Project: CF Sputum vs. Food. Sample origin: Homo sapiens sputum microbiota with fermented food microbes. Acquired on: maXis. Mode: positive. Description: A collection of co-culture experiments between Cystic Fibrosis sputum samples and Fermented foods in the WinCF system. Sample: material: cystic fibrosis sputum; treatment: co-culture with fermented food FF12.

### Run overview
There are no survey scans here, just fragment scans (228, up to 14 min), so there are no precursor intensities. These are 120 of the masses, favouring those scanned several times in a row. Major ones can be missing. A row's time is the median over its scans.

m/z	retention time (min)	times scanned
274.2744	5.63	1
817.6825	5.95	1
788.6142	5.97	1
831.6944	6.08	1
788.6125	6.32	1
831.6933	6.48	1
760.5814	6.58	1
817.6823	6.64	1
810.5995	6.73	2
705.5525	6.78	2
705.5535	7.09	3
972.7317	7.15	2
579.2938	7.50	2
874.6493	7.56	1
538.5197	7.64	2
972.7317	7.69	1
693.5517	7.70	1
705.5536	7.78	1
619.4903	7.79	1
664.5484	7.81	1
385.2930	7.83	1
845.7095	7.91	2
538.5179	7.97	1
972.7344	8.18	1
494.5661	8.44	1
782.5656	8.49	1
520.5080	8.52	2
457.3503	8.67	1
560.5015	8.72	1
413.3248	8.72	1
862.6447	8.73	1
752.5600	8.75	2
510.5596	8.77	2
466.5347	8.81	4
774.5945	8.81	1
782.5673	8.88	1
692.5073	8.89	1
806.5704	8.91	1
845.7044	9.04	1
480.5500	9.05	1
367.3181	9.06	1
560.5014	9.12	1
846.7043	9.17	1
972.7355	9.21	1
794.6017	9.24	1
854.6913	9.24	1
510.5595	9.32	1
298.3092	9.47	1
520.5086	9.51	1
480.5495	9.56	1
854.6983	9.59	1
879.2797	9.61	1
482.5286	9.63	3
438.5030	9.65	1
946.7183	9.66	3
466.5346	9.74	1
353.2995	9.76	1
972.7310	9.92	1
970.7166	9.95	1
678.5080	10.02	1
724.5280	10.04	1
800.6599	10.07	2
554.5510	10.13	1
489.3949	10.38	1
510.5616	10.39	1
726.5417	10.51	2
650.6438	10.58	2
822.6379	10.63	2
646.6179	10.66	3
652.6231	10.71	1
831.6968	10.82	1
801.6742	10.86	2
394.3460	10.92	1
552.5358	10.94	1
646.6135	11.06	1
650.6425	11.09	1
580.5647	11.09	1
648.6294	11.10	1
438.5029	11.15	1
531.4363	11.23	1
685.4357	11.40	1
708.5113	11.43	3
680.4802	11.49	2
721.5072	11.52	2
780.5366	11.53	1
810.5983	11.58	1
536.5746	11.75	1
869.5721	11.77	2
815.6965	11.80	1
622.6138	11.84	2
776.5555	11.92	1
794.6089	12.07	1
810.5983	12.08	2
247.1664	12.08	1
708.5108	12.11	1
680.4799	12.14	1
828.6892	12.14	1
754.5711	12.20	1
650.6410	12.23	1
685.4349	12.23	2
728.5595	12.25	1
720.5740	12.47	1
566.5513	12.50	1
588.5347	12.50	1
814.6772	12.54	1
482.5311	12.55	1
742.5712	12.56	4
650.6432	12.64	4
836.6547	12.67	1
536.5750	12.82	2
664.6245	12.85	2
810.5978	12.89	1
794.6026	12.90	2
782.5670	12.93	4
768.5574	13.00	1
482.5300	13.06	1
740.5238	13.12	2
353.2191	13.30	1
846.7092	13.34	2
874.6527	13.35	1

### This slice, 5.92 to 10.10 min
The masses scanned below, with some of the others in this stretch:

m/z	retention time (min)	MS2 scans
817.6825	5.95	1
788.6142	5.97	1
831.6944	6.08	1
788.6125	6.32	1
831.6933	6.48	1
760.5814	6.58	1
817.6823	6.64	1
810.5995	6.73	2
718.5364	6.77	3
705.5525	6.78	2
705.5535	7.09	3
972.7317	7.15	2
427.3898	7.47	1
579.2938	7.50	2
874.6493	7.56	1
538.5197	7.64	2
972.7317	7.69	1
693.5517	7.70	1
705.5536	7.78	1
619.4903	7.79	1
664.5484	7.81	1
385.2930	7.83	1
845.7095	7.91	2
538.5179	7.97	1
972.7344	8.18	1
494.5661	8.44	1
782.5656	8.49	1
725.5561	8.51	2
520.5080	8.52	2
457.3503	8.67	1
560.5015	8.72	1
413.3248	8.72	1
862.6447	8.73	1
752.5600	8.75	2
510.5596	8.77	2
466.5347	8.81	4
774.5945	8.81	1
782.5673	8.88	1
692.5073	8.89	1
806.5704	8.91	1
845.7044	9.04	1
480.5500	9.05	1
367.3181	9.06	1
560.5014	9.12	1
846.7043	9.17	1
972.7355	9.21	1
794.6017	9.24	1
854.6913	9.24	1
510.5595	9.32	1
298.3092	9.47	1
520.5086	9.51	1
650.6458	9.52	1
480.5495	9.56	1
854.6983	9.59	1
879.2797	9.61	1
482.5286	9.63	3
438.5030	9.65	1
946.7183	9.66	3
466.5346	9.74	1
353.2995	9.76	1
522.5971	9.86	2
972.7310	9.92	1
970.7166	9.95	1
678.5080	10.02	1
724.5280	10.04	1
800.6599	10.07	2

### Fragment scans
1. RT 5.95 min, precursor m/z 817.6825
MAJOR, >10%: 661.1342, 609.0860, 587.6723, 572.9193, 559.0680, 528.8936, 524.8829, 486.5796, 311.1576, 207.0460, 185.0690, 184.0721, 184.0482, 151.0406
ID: Tentative composition C46H94N2O7P+. This scan alone may not settle the call.

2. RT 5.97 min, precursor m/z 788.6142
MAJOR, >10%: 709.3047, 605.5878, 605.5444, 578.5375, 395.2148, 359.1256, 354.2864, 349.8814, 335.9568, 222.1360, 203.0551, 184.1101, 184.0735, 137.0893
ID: phosphatidylcholine; PC 36:1; C44H86NO8P; [M+H]+. Only the total of carbons and double bonds is known.
Peak assignments: 605.5878 = C40H77O3+; 359.1256 = C16H24O7P+; 184.1101 = C6H19NO3P+

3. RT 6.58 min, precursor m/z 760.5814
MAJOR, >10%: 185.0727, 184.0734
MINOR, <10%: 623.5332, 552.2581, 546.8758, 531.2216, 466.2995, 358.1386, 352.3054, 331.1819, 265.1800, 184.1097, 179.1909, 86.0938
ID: Lipid: PC 34:1 (C42H82NO8P, [M+H]+). Only the total of carbons and double bonds is known.
Peak assignments: 265.1800 = C16H25O3+; 184.1097 = C6H19NO3P+

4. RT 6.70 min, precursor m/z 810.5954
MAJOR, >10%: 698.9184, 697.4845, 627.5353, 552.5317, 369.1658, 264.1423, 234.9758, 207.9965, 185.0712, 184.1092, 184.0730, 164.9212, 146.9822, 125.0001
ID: Tentative composition C44H86NNaO8P+. Another ion of the same compound would help confirm this.
Peak assignments: 146.9822 = C2H5NaO4P+

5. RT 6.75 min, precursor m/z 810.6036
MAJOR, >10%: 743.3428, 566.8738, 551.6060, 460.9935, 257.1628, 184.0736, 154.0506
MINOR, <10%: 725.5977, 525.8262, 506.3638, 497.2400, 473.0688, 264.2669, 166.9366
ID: A weak lead: PC 38:4, C46H84NO8P, [M+H]+. This scan alone may not settle the call.
Peak assignments: 506.3638 = C26H53NO6P+; 154.0506 = C7H8NO3+

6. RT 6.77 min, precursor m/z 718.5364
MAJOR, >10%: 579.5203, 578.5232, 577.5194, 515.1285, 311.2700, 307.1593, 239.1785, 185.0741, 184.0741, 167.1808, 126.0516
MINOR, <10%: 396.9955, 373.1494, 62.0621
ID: Ion formula C39H77NO8P+; adduct and structure open. Class: Glycerophospholipids.
Peak assignments: 577.5194 = C37H69O4+; 239.1785 = C11H28O3P+

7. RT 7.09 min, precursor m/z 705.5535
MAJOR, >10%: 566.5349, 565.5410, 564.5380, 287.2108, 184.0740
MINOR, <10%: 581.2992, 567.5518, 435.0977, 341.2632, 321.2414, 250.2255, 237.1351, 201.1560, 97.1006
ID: Tentative composition C38H78N2O7P+.
Peak assignments: 564.5380 = C36H70NO3+; 321.2414 = C20H33O3+; 287.2108 = C18H27N2O+; 97.1006 = C7H13+

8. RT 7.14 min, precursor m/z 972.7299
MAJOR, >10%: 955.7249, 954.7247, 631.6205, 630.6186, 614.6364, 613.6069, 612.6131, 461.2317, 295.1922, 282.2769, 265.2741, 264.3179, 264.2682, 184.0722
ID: C54H102NO13+; most likely C54H101NO13 as [M+H]+. No structure assigned. Class: Sphingolipids.
Peak assignments: 954.7247 = C54H100NO12+ (H2O lost); 630.6186 = C42H80NO2+; 461.2317 = C29H33O5+; 295.1922 = C17H27O4+

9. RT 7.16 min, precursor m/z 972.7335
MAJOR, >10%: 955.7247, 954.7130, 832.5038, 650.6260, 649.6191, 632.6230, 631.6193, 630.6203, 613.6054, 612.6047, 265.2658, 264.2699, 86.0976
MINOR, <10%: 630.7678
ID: Probably Hex2Cer 42:2;O2, C54H101NO13, as [M+H]+.

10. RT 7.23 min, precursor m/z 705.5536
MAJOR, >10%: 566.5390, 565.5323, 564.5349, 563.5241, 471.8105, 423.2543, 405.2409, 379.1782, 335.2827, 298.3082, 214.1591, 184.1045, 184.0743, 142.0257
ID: Tentative composition C38H78N2O7P+.
Peak assignments: 565.5323 = C35H69N2O3+; 564.5349 = C36H70NO3+; 405.2409 = C20H38O6P+; 214.1591 = C15H20N+; 142.0257 = C2H9NO4P+

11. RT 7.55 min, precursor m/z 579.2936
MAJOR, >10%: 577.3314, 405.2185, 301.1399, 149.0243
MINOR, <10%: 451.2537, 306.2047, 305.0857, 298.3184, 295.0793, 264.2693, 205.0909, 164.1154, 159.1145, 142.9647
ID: Tentative composition C32H44NaO8+. This scan alone may not settle the call.

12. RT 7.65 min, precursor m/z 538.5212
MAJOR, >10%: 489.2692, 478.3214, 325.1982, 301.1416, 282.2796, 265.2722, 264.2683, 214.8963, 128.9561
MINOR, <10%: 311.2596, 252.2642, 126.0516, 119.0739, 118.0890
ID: Fragments are those of a ceramide. Mass fits Cer 18:1;O2/16:0, C34H67NO3, as [M+H]+.
Peak assignments: 311.2596 = C19H35O3+; 282.2796 = C18H36NO+

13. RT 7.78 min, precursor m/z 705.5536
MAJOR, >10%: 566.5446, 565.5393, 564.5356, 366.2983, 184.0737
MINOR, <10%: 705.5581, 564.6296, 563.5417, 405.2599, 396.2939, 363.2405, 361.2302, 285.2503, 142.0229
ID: Ion formula C38H78N2O7P+; adduct and structure open.
Peak assignments: 705.5581 = precursor; 564.5356 = C36H70NO3+; 363.2405 = C17H36N2O4P+

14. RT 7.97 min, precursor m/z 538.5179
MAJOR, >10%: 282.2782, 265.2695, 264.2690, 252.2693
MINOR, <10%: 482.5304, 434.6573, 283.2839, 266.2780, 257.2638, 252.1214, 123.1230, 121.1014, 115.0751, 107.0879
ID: Fragments are those of a ceramide. Mass fits Cer 18:1;O2/16:0, C34H67NO3, as [M+H]+. Double-bond positions are not determined.
Peak assignments: 482.5304 = C32H68NO+ (C2O2 lost); 282.2782 = C18H36NO+; 252.2693 = C17H34N+; 121.1014 = C9H13+; 115.0751 = C6H11O2+

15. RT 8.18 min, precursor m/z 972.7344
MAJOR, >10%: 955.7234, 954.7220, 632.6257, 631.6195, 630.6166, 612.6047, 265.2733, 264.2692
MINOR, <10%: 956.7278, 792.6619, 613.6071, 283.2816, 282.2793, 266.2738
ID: C54H102NO13+; most likely C54H101NO13 as [M+H]+. No structure assigned. Class: Sphingolipids.
Peak assignments: 954.7220 = C54H100NO12+ (H2O lost); 630.6166 = C42H80NO2+; 282.2793 = C18H36NO+

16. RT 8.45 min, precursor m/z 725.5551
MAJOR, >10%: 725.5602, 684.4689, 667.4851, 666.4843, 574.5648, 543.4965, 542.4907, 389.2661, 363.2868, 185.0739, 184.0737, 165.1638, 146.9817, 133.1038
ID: Tentative composition C39H79N2NaO6P+.

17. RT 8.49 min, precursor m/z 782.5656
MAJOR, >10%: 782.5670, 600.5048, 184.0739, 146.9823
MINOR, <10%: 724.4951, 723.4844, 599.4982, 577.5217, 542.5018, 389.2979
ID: Ion formula C42H82NNaO8P+; adduct and structure open. Class: Glycerophospholipids.
Peak assignments: 782.5670 = precursor; 577.5217 = C37H69O4+; 146.9823 = C2H5NaO4P+

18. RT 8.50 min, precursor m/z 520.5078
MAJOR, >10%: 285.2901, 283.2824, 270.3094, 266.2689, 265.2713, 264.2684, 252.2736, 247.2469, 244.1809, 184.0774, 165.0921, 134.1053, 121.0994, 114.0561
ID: Cer 18:1;O2/16:0, C34H67NO3, [M+H-H2O]+; ceramide by its class-specific fragments. Double-bond positions are not determined.
Peak assignments: 165.0921 = C10H13O2+; 114.0561 = C5H8NO2+

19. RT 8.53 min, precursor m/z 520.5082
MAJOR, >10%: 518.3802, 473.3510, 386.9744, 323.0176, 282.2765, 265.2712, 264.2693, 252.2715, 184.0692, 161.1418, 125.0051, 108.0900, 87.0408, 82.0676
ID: The fragments point to ceramide: Cer 18:1;O2/16:0, C34H67NO3, [M+H-H2O]+. Double-bond positions are not determined.

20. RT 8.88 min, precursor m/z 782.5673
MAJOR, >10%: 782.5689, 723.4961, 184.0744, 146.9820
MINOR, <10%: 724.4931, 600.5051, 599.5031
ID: Ion formula C42H82NNaO8P+; adduct and structure open. Class: Glycerophospholipids.
Peak assignments: 782.5689 = precursor; 724.4931 = C38H72NNaO8P+ (C4H10 lost); 723.4961 = C39H73NaO8P+ (C3H9N lost); 146.9820 = C2H5NaO4P+

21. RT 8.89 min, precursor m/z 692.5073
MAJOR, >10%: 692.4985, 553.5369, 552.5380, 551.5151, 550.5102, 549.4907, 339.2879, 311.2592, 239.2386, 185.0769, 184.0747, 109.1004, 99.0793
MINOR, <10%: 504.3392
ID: No annotation.

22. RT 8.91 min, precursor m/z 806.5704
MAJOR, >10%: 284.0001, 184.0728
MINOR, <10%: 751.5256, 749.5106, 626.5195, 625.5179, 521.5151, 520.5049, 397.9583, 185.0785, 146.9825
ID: Probably PC 38:6, C46H80NO8P, as [M+H]+.
Peak assignments: 751.5256 = C43H76O8P+ (C3H5N lost); 749.5106 = C43H74O8P+ (C3H7N lost)

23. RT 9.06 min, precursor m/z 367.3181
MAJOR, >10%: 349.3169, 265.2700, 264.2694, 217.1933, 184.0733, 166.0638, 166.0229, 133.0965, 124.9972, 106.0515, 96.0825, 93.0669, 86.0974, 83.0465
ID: By mass alone: 133.0965 C5H13N2O2+.

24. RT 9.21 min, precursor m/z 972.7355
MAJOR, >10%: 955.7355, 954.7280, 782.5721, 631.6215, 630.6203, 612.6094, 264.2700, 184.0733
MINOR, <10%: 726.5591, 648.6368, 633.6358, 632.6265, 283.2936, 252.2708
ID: C54H102NO13+; most likely C54H101NO13 as [M+H]+. No structure assigned. Class: Sphingolipids.
Peak assignments: 955.7355 = C54H101NO12+•; 954.7280 = C54H100NO12+ (H2O lost); 630.6203 = C42H80NO2+; 612.6094 = C42H78NO+

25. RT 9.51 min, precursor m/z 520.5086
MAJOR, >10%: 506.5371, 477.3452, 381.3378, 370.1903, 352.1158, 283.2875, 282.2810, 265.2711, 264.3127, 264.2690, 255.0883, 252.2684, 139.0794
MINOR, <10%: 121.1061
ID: Ion formula C34H66NO2+; adduct and structure open.
Peak assignments: 282.2810 = C18H36NO+; 252.2684 = C17H34N+

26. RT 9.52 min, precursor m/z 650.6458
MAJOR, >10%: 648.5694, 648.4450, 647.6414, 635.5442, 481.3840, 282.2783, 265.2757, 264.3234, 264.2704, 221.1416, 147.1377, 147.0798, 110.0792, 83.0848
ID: Fragments are those of a ceramide. Mass fits Cer 18:1;O2/24:0, C42H83NO3, as [M+H]+. Double-bond positions are not determined.
Peak assignments: 282.2783 = C18H36NO+; 147.1377 = C8H19O2+; 147.0798 = C10H11O+; 83.0848 = C6H11+

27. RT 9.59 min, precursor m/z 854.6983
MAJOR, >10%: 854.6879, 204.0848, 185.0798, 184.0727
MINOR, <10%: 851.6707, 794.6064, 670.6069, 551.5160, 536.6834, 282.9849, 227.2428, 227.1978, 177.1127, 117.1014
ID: Level 3: PC O-42:3 | C50H96NO7P | [M+H]+.

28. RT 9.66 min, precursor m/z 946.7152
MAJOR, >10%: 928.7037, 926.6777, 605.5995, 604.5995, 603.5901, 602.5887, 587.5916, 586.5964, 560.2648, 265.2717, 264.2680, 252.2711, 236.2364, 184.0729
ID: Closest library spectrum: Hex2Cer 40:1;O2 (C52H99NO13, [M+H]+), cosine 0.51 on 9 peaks; too weak to name it. Precursor loses H2O to 928.7037.

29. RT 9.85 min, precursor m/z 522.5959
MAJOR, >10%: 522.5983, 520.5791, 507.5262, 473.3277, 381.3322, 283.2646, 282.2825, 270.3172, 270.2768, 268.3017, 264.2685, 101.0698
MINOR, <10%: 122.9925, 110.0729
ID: Tentative composition C36H76N+. This scan alone may not settle the call.

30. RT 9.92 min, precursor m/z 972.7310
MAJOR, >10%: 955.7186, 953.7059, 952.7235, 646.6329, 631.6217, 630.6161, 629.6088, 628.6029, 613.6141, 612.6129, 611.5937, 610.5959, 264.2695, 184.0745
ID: Tentative composition C54H100NO13+. The selected precursor is its M+2 isotope peak.

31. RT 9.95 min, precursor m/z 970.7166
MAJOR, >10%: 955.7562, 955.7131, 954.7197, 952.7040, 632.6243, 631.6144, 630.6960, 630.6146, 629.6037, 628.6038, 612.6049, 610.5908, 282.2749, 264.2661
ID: Probably Hex2Cer 42:3;O2, C54H99NO13, as [M+H]+.

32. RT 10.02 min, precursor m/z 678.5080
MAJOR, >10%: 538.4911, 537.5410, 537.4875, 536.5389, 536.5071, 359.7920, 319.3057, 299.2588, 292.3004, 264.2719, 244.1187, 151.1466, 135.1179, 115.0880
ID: Fragments are those of a phosphatidylethanolamine. Mass fits PE 31:0, C36H72NO8P, as [M+H]+. Sum composition; the individual chains are not resolved.
Peak assignments: 537.4875 = C34H65O4+; 536.5389 = C35H70NO2+; 536.5071 = C34H66NO3+; 299.2588 = C18H35O3+; 292.3004 = C20H38N+; 244.1187 = C11H18NO5+; 135.1179 = C10H15+

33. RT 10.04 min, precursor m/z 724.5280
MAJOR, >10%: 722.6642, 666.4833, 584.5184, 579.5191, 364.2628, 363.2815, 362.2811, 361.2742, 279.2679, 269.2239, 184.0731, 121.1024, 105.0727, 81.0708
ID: Ion formula C41H75NO7P+; adduct and structure open.
Peak assignments: 584.5184 = C35H71NO3P+; 362.2811 = C19H41NO3P+; 361.2742 = C23H37O3+; 279.2679 = C19H35O+; 81.0708 = C6H9+

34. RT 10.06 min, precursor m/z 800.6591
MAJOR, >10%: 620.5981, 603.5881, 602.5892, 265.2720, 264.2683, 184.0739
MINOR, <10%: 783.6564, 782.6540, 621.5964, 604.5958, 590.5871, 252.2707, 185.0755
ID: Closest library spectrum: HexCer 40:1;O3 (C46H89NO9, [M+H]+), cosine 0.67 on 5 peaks; too weak to name it. Precursor loses C6H12O6 to 620.5981.

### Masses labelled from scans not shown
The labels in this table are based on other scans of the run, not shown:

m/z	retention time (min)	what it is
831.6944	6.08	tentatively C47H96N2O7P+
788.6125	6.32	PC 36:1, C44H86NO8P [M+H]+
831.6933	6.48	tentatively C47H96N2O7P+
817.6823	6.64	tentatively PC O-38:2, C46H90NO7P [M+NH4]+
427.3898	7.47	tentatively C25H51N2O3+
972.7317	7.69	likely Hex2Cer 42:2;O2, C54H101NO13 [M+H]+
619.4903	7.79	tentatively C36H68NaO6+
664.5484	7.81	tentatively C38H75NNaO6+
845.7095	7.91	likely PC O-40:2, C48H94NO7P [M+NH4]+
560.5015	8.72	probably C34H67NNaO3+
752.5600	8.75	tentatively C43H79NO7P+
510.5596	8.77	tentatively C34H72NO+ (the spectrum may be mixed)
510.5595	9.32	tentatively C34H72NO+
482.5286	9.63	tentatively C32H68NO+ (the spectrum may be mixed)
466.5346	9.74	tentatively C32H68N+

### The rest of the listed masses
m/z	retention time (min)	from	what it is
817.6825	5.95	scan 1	tentatively C46H94N2O7P+
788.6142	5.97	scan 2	PC 36:1, C44H86NO8P [M+H]+
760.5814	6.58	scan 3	PC 34:1, C42H82NO8P [M+H]+
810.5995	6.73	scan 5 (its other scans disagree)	tentatively PC 38:4, C46H84NO8P [M+H]+
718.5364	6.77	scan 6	C39H77NO8P+
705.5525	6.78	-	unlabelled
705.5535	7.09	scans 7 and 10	tentatively C38H78N2O7P+
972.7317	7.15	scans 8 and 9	likely Hex2Cer 42:2;O2, C54H101NO13 [M+H]+
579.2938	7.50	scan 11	tentatively C32H44NaO8+
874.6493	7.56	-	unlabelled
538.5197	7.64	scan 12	Cer 18:1;O2/16:0, C34H67NO3 [M+H]+
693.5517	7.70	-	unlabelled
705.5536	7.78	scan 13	C38H78N2O7P+
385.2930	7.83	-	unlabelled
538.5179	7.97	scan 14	Cer 18:1;O2/16:0, C34H67NO3 [M+H]+
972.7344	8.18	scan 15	probably C54H101NO13 [M+H]+
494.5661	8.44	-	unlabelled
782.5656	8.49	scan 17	C42H82NNaO8P+
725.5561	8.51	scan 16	tentatively C39H79N2NaO6P+
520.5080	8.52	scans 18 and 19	Cer 18:1;O2/16:0, C34H67NO3 [M+H-H2O]+
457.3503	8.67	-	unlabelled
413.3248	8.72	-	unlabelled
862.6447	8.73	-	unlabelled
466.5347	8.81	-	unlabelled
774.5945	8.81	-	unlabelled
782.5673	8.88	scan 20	C42H82NNaO8P+
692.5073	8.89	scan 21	unlabelled
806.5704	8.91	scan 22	likely PC 38:6, C46H80NO8P [M+H]+
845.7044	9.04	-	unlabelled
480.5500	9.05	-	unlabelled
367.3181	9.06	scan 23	unlabelled
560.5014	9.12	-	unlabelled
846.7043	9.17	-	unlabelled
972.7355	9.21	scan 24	probably C54H101NO13 [M+H]+
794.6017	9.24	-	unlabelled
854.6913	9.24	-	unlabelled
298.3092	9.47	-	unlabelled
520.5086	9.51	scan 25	C34H66NO2+
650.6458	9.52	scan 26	Cer 18:1;O2/24:0, C42H83NO3 [M+H]+
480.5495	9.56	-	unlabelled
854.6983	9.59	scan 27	PC O-42:3, C50H96NO7P [M+H]+
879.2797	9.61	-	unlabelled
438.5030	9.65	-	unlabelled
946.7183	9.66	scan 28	unlabelled
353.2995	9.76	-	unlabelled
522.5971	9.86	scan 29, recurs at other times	tentatively C36H76N+ (perhaps background, or a peak's tail)
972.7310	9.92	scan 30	perhaps an isotope peak of C54H100NO13+
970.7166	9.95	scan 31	likely Hex2Cer 42:3;O2, C54H99NO13 [M+H]+
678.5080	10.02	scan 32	PE 31:0, C36H72NO8P [M+H]+
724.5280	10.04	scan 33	C41H75NO7P+
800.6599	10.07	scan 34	unlabelled